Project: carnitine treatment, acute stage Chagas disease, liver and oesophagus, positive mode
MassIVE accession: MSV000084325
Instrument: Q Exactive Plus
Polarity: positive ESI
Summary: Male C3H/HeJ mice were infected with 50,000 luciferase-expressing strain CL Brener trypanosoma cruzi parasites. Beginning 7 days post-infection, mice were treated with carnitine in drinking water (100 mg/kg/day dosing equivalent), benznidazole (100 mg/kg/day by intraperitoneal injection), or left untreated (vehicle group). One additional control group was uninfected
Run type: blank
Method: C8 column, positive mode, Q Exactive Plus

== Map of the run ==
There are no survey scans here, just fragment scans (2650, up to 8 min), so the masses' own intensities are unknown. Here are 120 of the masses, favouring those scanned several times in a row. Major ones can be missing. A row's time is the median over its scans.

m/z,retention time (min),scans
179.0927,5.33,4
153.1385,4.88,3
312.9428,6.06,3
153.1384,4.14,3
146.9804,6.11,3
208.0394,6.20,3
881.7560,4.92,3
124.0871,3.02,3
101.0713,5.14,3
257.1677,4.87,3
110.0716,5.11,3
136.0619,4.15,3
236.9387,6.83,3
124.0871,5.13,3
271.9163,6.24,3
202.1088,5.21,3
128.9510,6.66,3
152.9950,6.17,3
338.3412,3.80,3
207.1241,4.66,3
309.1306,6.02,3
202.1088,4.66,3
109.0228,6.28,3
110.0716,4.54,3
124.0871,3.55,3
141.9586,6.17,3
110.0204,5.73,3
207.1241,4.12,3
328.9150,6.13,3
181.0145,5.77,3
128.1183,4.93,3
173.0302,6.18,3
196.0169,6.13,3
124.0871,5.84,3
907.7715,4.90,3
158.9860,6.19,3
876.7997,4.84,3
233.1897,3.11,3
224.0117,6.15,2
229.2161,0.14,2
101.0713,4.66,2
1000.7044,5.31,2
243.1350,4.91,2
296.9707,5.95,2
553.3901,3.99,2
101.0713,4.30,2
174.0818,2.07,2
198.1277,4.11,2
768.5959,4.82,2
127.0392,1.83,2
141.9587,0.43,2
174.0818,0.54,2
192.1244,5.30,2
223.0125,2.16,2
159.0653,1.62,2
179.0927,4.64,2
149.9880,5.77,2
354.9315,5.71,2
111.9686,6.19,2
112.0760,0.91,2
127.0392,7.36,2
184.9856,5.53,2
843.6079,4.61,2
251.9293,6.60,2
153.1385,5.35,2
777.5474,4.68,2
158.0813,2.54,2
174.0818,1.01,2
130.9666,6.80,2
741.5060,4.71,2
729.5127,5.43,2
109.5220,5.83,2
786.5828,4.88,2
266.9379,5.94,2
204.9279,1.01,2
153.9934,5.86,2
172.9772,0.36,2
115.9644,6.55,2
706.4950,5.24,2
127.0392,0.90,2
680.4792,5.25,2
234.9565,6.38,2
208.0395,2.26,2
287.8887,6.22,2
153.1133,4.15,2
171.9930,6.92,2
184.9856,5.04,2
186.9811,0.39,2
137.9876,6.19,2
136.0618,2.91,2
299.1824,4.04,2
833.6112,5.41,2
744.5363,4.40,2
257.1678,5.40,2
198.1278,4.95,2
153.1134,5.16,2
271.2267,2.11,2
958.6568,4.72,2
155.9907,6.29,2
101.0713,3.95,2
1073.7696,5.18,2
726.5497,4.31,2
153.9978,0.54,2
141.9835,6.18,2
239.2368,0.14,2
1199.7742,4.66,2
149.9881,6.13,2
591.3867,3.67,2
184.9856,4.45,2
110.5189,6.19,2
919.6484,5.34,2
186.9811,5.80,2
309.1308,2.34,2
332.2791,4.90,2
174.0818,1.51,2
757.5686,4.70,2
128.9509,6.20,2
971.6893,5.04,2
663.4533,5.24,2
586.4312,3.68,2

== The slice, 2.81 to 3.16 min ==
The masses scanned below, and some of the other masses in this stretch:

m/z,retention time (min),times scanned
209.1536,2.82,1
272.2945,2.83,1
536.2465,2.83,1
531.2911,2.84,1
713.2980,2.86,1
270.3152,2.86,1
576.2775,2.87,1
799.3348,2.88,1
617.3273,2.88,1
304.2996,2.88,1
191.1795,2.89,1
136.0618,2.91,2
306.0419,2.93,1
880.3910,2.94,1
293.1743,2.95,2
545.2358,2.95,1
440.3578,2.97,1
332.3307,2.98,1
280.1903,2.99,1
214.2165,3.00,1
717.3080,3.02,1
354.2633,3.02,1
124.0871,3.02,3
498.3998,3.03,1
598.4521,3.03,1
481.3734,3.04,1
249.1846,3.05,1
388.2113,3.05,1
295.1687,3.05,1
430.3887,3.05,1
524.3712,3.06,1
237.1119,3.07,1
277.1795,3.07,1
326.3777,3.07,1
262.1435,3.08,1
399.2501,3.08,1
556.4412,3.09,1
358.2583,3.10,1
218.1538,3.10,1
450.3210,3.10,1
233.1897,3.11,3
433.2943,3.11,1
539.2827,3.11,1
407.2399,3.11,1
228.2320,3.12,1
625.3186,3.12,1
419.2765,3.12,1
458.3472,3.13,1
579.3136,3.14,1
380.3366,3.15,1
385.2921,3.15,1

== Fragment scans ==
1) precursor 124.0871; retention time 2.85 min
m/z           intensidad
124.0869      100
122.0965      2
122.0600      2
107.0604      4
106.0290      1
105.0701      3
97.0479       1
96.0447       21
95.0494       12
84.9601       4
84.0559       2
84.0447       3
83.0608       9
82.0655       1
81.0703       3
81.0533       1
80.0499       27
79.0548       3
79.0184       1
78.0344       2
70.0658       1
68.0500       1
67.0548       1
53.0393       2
Ion formula C6H10N3+; adduct and structure open.

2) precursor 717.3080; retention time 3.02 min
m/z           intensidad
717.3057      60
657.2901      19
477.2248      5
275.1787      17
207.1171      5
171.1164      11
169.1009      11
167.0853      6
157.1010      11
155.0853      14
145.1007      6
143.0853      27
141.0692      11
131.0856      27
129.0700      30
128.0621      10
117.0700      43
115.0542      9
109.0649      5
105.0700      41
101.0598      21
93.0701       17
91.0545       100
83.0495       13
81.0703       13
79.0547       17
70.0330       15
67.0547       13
Candidate ion formulas, none certain: C37H49O14+, score 0.14; C32H49N2O16+, score 0.12. Losses from the precursor: C2H4O2 to 657.2901. Fragments with one fitting formula: 171.1164 C13H15+, 169.1009 C13H13+, 157.1010 C12H13+, 155.0853 C12H11+, 145.1007 C11H13+, 143.0853 C11H11+, 141.0692 C11H9+, 131.0856 C10H11+, 129.0700 C10H9+, 117.0700 C9H9+, 115.0542 C9H7+, 105.0700 C8H9+, 101.0598 C5H9O2+, 93.0701 C7H9+, 91.0545 C7H7+, 83.0495 C5H7O+, 81.0703 C6H9+, 79.0547 C6H7+, 67.0547 C5H7+.

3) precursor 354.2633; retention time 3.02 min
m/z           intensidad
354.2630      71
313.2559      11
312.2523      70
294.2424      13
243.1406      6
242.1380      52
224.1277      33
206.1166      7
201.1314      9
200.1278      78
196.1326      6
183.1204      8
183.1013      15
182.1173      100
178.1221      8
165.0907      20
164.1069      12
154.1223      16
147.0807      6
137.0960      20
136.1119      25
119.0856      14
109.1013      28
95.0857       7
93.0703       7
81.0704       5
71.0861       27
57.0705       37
Ion formula C20H36NO4+; adduct and structure open. (p = 1.00).
Annotated peaks: m/z 57.0705 C4H9+; m/z 71.0861 C5H11+; m/z 81.0704 C6H9+; m/z 93.0703 C7H9+; m/z 95.0857 C7H11+; m/z 109.1013 C8H13+; m/z 119.0856 C9H11+; m/z 136.1119 C9H14N+; m/z 137.0960 C9H13O+; m/z 147.0807 C10H11O+; m/z 154.1223 C9H16NO+; m/z 164.1069 C10H14NO+; m/z 165.0907 C10H13O2+; m/z 178.1221 C11H16NO+; m/z 182.1173 C10H16NO2+; m/z 183.1013 C10H15O3+; m/z 196.1326 C11H18NO2+; m/z 200.1278 C10H18NO3+; m/z 224.1277 C12H18NO3+; m/z 242.1380 C12H20NO4+; m/z 294.2424 C18H32NO2+ (C2H4O2 lost); m/z 312.2523 C18H34NO3+ (C2H2O lost); m/z 354.2630 C20H36NO4+ (precursor)

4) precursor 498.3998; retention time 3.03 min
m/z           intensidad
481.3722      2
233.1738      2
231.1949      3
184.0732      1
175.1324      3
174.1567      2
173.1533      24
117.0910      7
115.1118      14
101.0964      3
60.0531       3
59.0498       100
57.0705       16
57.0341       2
C25H56NO8+; most likely C25H52O8 as [M+NH4]+. No structure assigned. (p = 0.96). Likely class: Organooxygen compounds.
Possible structures for C25H52O8 [M+NH4]+ (probability): CCCCOCC(C)OCC(C)OCC(C)OCC(C)OCC(C)OCC(C)OCC(C)O (25%); CCCCOC(C)COC(C)COC(C)COC(C)COC(C)COC(C)COC(C)CO (7%); other (68%)
Annotated peaks: m/z 57.0705 C4H9+; m/z 59.0498 C3H7O+; m/z 115.1118 C7H15O+; m/z 117.0910 C6H13O2+; m/z 173.1533 C10H21O2+

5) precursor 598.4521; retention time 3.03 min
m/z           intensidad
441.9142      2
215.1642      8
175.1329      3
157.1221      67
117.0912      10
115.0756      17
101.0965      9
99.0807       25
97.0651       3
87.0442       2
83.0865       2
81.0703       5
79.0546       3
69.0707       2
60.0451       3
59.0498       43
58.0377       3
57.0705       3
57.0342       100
C30H64NO10+; most likely C30H60O10 as [M+NH4]+. No structure assigned. (p = 0.95).
Possible structures for C30H60O10 [M+NH4]+ (probability): C=CCOCC(C)OCC(C)OCC(C)OCC(C)OCC(C)OCC(C)OCC(C)OCC(C)OCC(C)O (in silico) (18%); C=CCOC(C)COC(C)COC(C)COC(C)COC(C)COC(C)COC(C)COC(C)COC(C)CO (in silico) (5%); other (77%)
Annotated peaks: m/z 57.0342 C3H5O+; m/z 59.0498 C3H7O+; m/z 81.0703 C6H9+; m/z 99.0807 C6H11O+; m/z 101.0965 C6H13O+; m/z 115.0756 C6H11O2+; m/z 117.0912 C6H13O2+; m/z 157.1221 C9H17O2+; m/z 215.1642 C12H23O3+

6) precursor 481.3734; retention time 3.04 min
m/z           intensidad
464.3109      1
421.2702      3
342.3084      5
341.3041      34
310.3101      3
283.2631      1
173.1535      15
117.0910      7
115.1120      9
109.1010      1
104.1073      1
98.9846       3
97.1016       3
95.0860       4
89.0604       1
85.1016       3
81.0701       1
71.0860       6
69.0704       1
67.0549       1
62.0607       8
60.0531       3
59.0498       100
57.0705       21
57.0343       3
Elutes with scan 4, and the two masses fit one molecule, C25H52O8, as [M+NH4]+ there and [M+H]+ here. So this ion is probably C25H53O8+.
Possible structures for C25H52O8 [M+H]+ (probability): CCCCOCC(C)OCC(C)OCC(C)OCC(C)OCC(C)OCC(C)OCC(C)O (19%); CCCCOC(C)COC(C)COC(C)COC(C)COC(C)COC(C)COC(C)CO (8%); CCC(C)OCC(C)OCC(C)OCC(C)OCC(C)OCC(C)OCC(C)OCC(C)O (5%); CC(C)COC(C)COC(C)COC(C)COC(C)COC(C)COC(C)COC(C)CO (4%); other (64%)
Annotated peaks: m/z 57.0705 C4H9+; m/z 59.0498 C3H7O+; m/z 71.0860 C5H11+; m/z 95.0860 C7H11+; m/z 115.1120 C7H15O+; m/z 117.0910 C6H13O2+; m/z 173.1535 C10H21O2+

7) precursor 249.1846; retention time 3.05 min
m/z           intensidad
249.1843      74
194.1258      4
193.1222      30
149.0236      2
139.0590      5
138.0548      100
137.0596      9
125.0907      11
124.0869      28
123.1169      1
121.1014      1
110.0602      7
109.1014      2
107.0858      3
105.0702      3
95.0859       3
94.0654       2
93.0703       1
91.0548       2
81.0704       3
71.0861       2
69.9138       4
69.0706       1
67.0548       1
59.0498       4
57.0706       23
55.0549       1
Ion formula probably C16H25O2+.

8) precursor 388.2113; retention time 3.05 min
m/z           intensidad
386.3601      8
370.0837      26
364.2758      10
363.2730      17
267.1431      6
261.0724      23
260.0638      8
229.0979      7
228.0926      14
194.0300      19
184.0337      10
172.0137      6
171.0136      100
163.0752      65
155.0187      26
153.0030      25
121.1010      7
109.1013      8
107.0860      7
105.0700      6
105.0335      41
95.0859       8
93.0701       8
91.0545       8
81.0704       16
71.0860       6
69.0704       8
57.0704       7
Fragments with one fitting formula: 121.1010 C9H13+, 109.1013 C8H13+, 107.0860 C8H11+, 105.0700 C8H9+, 95.0859 C7H11+, 93.0701 C7H9+, 91.0545 C7H7+, 81.0704 C6H9+, 71.0860 C5H11+, 69.0704 C5H9+, 57.0704 C4H9+.

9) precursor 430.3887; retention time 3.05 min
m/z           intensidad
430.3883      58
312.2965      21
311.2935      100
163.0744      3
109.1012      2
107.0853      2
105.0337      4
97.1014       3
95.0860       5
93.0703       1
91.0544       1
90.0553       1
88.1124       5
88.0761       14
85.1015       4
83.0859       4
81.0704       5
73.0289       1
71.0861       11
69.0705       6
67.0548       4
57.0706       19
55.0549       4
Ion formula C25H52NO4+; adduct and structure open. (p = 0.93).
Possible structures for C25H52NO4 [M]+ (probability): bis(2-hydroxyethyl)-methyl-(2-octadecanoyloxyethyl)azanium, CCCCCCCCCCCCCCCCCC(=O)OCC[N+](C)(CCO)CCO (36%); other (64%)
Annotated peaks: m/z 57.0706 C4H9+; m/z 69.0705 C5H9+; m/z 71.0861 C5H11+; m/z 81.0704 C6H9+; m/z 88.0761 C4H10NO+; m/z 88.1124 C5H14N+; m/z 95.0860 C7H11+; m/z 311.2935 C20H39O2+; m/z 430.3883 C25H52NO4+ (precursor)

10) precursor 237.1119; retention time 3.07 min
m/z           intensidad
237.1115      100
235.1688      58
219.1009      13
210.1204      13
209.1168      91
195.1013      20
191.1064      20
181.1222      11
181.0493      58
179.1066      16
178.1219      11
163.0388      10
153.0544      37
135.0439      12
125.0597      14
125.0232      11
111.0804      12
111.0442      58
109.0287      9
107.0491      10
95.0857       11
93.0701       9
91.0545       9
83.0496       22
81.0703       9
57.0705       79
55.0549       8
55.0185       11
Ion formula C13H17O4+; adduct and structure open. (p = 0.99).
Annotated peaks: m/z 55.0185 C3H3O+; m/z 55.0549 C4H7+; m/z 57.0705 C4H9+; m/z 81.0703 C6H9+; m/z 83.0496 C5H7O+; m/z 91.0545 C7H7+; m/z 93.0701 C7H9+; m/z 95.0857 C7H11+; m/z 107.0491 C7H7O+; m/z 109.0287 C6H5O2+; m/z 111.0442 C6H7O2+; m/z 111.0804 C7H11O+; m/z 125.0232 C6H5O3+; m/z 125.0597 C7H9O2+; m/z 135.0439 C8H7O2+; m/z 153.0544 C8H9O3+ (C5H8O lost); m/z 163.0388 C9H7O3+ (C4H10O lost); m/z 179.1066 C11H15O2+ (C2H2O2 lost); m/z 181.0493 C9H9O4+ (C4H8 lost); m/z 181.1222 C11H17O2+ (C2O2 lost); m/z 191.1064 C12H15O2+ (CH2O2 lost); m/z 195.1013 C11H15O3+ (C2H2O lost); m/z 209.1168 C12H17O3+ (CO lost); m/z 219.1009 C13H15O3+ (H2O lost); m/z 237.1115 C13H17O4+ (precursor)

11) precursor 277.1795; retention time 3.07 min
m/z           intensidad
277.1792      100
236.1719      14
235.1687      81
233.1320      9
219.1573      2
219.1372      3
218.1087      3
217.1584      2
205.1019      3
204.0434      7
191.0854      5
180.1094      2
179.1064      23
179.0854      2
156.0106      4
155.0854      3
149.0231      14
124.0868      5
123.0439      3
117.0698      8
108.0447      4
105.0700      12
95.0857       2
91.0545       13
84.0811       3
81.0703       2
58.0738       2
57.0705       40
Ion formula C17H25O3+; adduct and structure open. (p = 1.00).
Annotated peaks: m/z 57.0705 C4H9+; m/z 91.0545 C7H7+; m/z 105.0700 C8H9+; m/z 117.0698 C9H9+; m/z 149.0231 C8H5O3+; m/z 179.1064 C11H15O2+ (C6H10O lost); m/z 219.1372 C14H19O2+ (C3H6O lost); m/z 235.1687 C15H23O2+ (C2H2O lost); m/z 277.1792 C17H25O3+ (precursor)

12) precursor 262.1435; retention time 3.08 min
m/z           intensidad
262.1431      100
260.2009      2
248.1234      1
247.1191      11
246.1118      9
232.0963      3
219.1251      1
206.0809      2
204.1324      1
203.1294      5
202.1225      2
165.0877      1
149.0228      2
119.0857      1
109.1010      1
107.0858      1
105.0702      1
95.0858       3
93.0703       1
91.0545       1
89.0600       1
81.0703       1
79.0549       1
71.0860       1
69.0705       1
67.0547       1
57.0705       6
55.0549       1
C15H20NO3+; most likely C15H19NO3 as [M+H]+. No structure assigned. (p = 0.91).
Annotated peaks: m/z 55.0549 C4H7+; m/z 57.0705 C4H9+; m/z 67.0547 C5H7+; m/z 69.0705 C5H9+; m/z 71.0860 C5H11+; m/z 79.0549 C6H7+; m/z 81.0703 C6H9+; m/z 91.0545 C7H7+; m/z 93.0703 C7H9+; m/z 95.0858 C7H11+; m/z 105.0702 C8H9+; m/z 107.0858 C8H11+; m/z 109.1010 C8H13+; m/z 119.0857 C9H11+; m/z 149.0228 C8H5O3+; m/z 202.1225 C13H16NO+ (C2H4O2 lost); m/z 206.0809 C11H12NO3+ (C4H8 lost); m/z 232.0963 C13H14NO3+ (C2H6 lost); m/z 246.1118 C14H16NO3+ (CH4 lost); m/z 247.1191 C14H17NO3+•; m/z 262.1431 C15H20NO3+ (precursor)

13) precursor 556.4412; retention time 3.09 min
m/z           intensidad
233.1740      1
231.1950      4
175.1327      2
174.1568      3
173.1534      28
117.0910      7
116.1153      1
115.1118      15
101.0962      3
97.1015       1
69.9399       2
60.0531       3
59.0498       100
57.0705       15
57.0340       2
C28H62NO9+; most likely C28H58O9 as [M+NH4]+. No structure assigned. (p = 0.96).
Possible structures for C28H58O9 [M+NH4]+ (probability): CCCCOCC(C)OCC(C)OCC(C)OCC(C)OCC(C)OCC(C)OCC(C)OCC(C)O (49%); CCCCOC(C)COC(C)COC(C)COC(C)COC(C)COC(C)COC(C)COC(C)CO (8%); other (43%)
Annotated peaks: m/z 57.0705 C4H9+; m/z 59.0498 C3H7O+; m/z 115.1118 C7H15O+; m/z 117.0910 C6H13O2+; m/z 173.1534 C10H21O2+

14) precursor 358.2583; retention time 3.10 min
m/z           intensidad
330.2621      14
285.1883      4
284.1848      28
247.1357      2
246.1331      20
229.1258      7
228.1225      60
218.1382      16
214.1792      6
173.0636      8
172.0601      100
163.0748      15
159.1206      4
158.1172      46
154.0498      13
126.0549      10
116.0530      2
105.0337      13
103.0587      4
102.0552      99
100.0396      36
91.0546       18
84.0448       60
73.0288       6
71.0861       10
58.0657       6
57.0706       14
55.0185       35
C19H36NO5+; most likely C19H35NO5 as [M+H]+. No structure assigned. (p = 0.91).
Annotated peaks: m/z 55.0185 C3H3O+; m/z 57.0706 C4H9+; m/z 58.0657 C3H8N+; m/z 71.0861 C5H11+; m/z 73.0288 C3H5O2+; m/z 84.0448 C4H6NO+; m/z 91.0546 C7H7+; m/z 100.0396 C4H6NO2+; m/z 102.0552 C4H8NO2+; m/z 105.0337 C7H5O+; m/z 126.0549 C6H8NO2+; m/z 154.0498 C7H8NO3+; m/z 158.1172 C8H16NO2+; m/z 163.0748 C10H11O2+; m/z 172.0601 C7H10NO4+; m/z 214.1792 C12H24NO2+; m/z 218.1382 C10H20NO4+; m/z 228.1225 C11H18NO4+; m/z 246.1331 C11H20NO5+; m/z 284.1848 C15H26NO4+ (C4H10O lost)

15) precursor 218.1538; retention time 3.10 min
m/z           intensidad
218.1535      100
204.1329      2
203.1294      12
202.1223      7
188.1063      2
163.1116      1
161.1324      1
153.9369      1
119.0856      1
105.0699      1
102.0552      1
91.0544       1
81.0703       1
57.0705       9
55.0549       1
C14H20NO+; most likely C14H19NO as [M+H]+. No structure assigned. (p = 0.84).
Annotated peaks: m/z 55.0549 C4H7+; m/z 57.0705 C4H9+; m/z 81.0703 C6H9+; m/z 91.0544 C7H7+; m/z 105.0699 C8H9+; m/z 119.0856 C9H11+ (C5H9NO lost); m/z 161.1324 C12H17+ (C2H3NO lost); m/z 163.1116 C11H15O+ (C3H5N lost); m/z 188.1063 C12H14NO+ (C2H6 lost); m/z 202.1223 C13H16NO+ (CH4 lost); m/z 203.1294 C13H17NO+•; m/z 218.1535 C14H20NO+ (precursor)

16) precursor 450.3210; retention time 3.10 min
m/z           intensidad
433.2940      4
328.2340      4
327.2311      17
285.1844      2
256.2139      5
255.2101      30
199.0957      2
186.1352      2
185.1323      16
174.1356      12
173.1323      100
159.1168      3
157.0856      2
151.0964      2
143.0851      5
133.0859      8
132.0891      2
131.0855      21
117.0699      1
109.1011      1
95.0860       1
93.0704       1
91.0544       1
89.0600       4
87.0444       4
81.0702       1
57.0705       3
Likely CC(C)c1ccc2c(c1)CCC1C(C)(C(=O)OCCOCCOCCO)CCCC21C (C26H40O5, [M+NH4]+). (p = 0.73).
Possible structures for C26H40O5 [M+NH4]+ (probability): CC(C)c1ccc2c(c1)CCC1C(C)(C(=O)OCCOCCOCCO)CCCC21C (73%); other (27%)
Annotated peaks: m/z 87.0444 C4H7O2+; m/z 131.0855 C10H11+; m/z 143.0851 C11H11+; m/z 173.1323 C13H17+; m/z 185.1323 C14H17+; m/z 255.2101 C19H27+ (*C1(C)CCCC2(C)c3ccc(C(C)C)cc3CCC12); m/z 433.2940 C26H41O5+ (NH3 lost)

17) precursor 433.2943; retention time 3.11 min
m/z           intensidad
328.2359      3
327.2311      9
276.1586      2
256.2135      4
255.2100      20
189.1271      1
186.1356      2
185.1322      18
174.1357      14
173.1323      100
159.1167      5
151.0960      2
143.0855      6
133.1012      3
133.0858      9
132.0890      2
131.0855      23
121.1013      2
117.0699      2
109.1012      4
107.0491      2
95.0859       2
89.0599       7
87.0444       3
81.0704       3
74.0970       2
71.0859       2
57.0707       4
Appears at about the same time as scan 16, and together they fit one molecule, C26H40O5, as [M+NH4]+ there and [M+H]+ here. [M+H]+ of C26H40O5; best candidate, uncertain: CC(C)c1ccc2c(c1)CCC1C(C)(C(=O)OCCOCCOCCO)CCCC21C. (p = 0.67). Likely class: Prenol lipids.
Possible structures for C26H40O5 [M+H]+ (probability): CC(C)c1ccc2c(c1)CCC1C(C)(C(=O)OCCOCCOCCO)CCCC21C (67%); other (33%)
Annotated peaks: m/z 131.0855 C10H11+; m/z 143.0855 C11H11+; m/z 159.1167 C12H15+; m/z 173.1323 C13H17+; m/z 185.1322 C14H17+; m/z 255.2100 C19H27+; m/z 327.2311 C22H31O2+

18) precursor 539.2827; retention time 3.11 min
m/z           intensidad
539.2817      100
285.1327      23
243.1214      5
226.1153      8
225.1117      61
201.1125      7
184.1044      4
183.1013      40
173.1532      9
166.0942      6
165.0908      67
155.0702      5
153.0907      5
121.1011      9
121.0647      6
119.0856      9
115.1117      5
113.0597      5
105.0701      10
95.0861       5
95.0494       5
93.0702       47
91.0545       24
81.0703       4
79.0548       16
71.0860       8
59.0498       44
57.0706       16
C26H44NaO10+; most likely C26H44O10 as [M+Na]+. No structure assigned. (p = 0.85).
Annotated peaks: m/z 57.0706 C4H9+; m/z 59.0498 C3H7O+; m/z 71.0860 C5H11+; m/z 79.0548 C6H7+; m/z 81.0703 C6H9+; m/z 91.0545 C7H7+; m/z 93.0702 C7H9+; m/z 95.0494 C6H7O+; m/z 95.0861 C7H11+; m/z 105.0701 C8H9+; m/z 113.0597 C6H9O2+; m/z 115.1117 C7H15O+; m/z 119.0856 C9H11+; m/z 121.0647 C8H9O+; m/z 121.1011 C9H13+; m/z 153.0907 C9H13O2+; m/z 155.0702 C8H11O3+; m/z 165.0908 C10H13O2+; m/z 173.1532 C10H21O2+; m/z 183.1013 C10H15O3+; m/z 201.1125 C10H17O4+; m/z 225.1117 C12H17O4+; m/z 243.1214 C10H20NaO5+; m/z 285.1327 C14H21O6+; m/z 539.2817 C26H44NaO10+ (precursor)

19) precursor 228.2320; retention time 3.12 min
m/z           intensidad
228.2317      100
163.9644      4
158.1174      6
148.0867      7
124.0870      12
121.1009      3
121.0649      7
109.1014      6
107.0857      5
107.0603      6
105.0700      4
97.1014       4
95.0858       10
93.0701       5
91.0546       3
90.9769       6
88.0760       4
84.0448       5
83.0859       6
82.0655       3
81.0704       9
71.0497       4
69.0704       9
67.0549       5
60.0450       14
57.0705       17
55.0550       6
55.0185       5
Ion formula probably C14H30NO+. (p = 0.86).
Annotated peaks: m/z 55.0185 C3H3O+; m/z 55.0550 C4H7+; m/z 57.0705 C4H9+; m/z 60.0450 C2H6NO+; m/z 67.0549 C5H7+; m/z 69.0704 C5H9+; m/z 71.0497 C4H7O+; m/z 81.0704 C6H9+; m/z 82.0655 C5H8N+; m/z 83.0859 C6H11+; m/z 88.0760 C4H10NO+; m/z 93.0701 C7H9+; m/z 95.0858 C7H11+; m/z 97.1014 C7H13+; m/z 107.0857 C8H11+; m/z 109.1014 C8H13+; m/z 121.1009 C9H13+; m/z 228.2317 C14H30NO+ (precursor)

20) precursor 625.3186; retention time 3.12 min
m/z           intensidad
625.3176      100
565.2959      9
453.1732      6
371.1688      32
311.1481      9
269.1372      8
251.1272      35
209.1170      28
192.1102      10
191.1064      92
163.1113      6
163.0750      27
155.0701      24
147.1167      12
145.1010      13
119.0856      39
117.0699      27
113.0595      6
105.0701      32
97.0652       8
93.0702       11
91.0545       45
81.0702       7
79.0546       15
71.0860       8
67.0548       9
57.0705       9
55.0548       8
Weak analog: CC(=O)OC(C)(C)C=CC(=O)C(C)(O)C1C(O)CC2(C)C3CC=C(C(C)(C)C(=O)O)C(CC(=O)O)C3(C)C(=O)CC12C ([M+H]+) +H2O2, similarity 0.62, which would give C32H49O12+. Candidate ion formulas, none certain: C32H49O12+, score 0.12; C27H49N2O14+, score 0.09. Fragments with one fitting formula: 147.1167 C11H15+, 145.1010 C11H13+, 119.0856 C9H11+, 117.0699 C9H9+, 105.0701 C8H9+, 97.0652 C6H9O+, 93.0702 C7H9+, 91.0545 C7H7+, 81.0702 C6H9+, 79.0546 C6H7+, 71.0860 C5H11+, 67.0548 C5H7+, 57.0705 C4H9+, 55.0548 C4H7+.

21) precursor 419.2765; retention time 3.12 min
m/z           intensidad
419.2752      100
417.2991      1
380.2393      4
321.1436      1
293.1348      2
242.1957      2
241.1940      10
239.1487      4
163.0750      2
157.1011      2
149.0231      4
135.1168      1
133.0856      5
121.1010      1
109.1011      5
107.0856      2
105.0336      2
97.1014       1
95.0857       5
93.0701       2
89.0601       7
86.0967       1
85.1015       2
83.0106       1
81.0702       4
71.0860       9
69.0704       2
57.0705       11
Fragments with one fitting formula: 157.1011 C12H13+, 135.1168 C10H15+, 121.1010 C9H13+, 109.1011 C8H13+, 107.0856 C8H11+, 97.1014 C7H13+, 95.0857 C7H11+, 93.0701 C7H9+, 89.0601 C4H9O2+, 86.0967 C5H12N+, 85.1015 C6H13+, 81.0702 C6H9+, 71.0860 C5H11+, 69.0704 C5H9+, 57.0705 C4H9+.

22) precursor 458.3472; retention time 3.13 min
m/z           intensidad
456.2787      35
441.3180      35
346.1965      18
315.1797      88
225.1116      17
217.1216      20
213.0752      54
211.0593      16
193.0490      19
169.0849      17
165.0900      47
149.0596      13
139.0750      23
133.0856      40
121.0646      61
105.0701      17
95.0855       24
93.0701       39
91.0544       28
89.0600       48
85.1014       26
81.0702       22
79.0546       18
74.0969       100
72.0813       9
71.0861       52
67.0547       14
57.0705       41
Ion formula probably C25H48NO6+. (p = 0.89).
Possible structures for C25H44O6 [M+NH4]+ (probability): CCCCCCCCCc1ccc(OCCOCCOCCOCCOCCO)cc1 (14%); other (86%)
Annotated peaks: m/z 57.0705 C4H9+; m/z 67.0547 C5H7+; m/z 71.0861 C5H11+; m/z 72.0813 C4H10N+; m/z 74.0969 C4H12N+; m/z 79.0546 C6H7+; m/z 81.0702 C6H9+; m/z 85.1014 C6H13+; m/z 91.0544 C7H7+; m/z 93.0701 C7H9+; m/z 95.0855 C7H11+; m/z 105.0701 C8H9+; m/z 121.0646 C8H9O+; m/z 139.0750 C8H11O2+; m/z 149.0596 C9H9O2+; m/z 193.0490 C10H9O4+; m/z 211.0593 C10H11O5+; m/z 213.0752 C10H13O5+; m/z 217.1216 C14H17O2+; m/z 225.1116 C12H17O4+; m/z 315.1797 C16H27O6+

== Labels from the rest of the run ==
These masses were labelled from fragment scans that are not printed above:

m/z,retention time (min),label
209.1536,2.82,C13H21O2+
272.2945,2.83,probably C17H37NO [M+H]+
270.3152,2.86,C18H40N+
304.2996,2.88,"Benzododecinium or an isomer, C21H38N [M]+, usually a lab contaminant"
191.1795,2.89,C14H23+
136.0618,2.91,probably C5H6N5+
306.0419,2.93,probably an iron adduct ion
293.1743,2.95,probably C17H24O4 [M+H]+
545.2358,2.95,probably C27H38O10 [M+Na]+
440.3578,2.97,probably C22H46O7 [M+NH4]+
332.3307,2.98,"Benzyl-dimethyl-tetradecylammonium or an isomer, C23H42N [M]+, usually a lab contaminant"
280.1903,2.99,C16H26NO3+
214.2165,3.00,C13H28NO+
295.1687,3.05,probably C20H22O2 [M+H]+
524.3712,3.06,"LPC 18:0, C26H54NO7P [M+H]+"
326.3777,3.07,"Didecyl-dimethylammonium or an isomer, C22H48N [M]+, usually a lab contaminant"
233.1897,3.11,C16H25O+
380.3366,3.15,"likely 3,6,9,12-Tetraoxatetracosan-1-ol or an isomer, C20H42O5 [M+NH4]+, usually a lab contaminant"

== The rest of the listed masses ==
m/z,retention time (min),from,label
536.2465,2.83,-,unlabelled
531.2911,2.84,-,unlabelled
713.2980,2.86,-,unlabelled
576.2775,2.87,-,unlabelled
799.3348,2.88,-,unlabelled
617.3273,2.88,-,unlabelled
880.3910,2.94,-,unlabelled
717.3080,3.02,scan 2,unlabelled
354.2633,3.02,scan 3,C20H36NO4+
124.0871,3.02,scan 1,probably C6H10N3+
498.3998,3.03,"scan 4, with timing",probably [M+NH4]+ of the molecule that gives 481.3734 (C25H52O8)
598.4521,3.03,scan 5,probably C30H60O10 [M+NH4]+
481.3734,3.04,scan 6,probably C25H52O8 [M+H]+
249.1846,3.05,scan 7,tentatively C16H25O2+
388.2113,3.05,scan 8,unlabelled
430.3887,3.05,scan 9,C25H52NO4+
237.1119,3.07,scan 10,C13H17O4+
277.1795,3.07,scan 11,C17H25O3+
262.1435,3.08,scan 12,probably C15H19NO3 [M+H]+
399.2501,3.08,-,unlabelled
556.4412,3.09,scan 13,probably C28H58O9 [M+NH4]+
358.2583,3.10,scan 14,probably C19H35NO5 [M+H]+
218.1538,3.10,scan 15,probably C14H19NO [M+H]+
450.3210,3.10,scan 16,"likely CC(C)c1ccc2c(c1)CCC1C(C)(C(=O)OCCOCCOCCO)CCCC21C, C26H40O5 [M+NH4]+, usually a lab contaminant"
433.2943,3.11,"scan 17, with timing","probably [M+H]+ of the molecule that gives 450.3210 (C26H40O5), usually a lab contaminant"
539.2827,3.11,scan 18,probably C26H44O10 [M+Na]+
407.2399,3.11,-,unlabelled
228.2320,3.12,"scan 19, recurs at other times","tentatively C14H30NO+ (perhaps background, or a peak's tail)"
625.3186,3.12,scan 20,unlabelled
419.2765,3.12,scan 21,unlabelled
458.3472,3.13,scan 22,tentatively C25H48NO6+
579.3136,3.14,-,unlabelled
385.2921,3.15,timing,"probably [M+Na]+ of the molecule that gives 380.3366 (likely 3,6,9,12-Tetraoxatetracosan-1-ol or an isomer), usually a lab contaminant"

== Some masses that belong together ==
- At 3.04 min, 2 masses probably come from one molecule, C25H52O8: 481.3734 [M+H]+ and 498.3998 [M+NH4]+.
- At 3.10 min, 2 masses probably come from one molecule, likely CC(C)c1ccc2c(c1)CCC1C(C)(C(=O)OCCOCCOCCO)CCCC21C (C26H40O5), usually a lab contaminant: 450.3210 [M+NH4]+ and 433.2943 [M+H]+.
- At 3.15 min, 2 masses probably come from one molecule, likely 3,6,9,12-Tetraoxatetracosan-1-ol or an isomer (C20H42O5), usually a lab contaminant: 380.3366 [M+NH4]+ and 385.2921 [M+Na]+.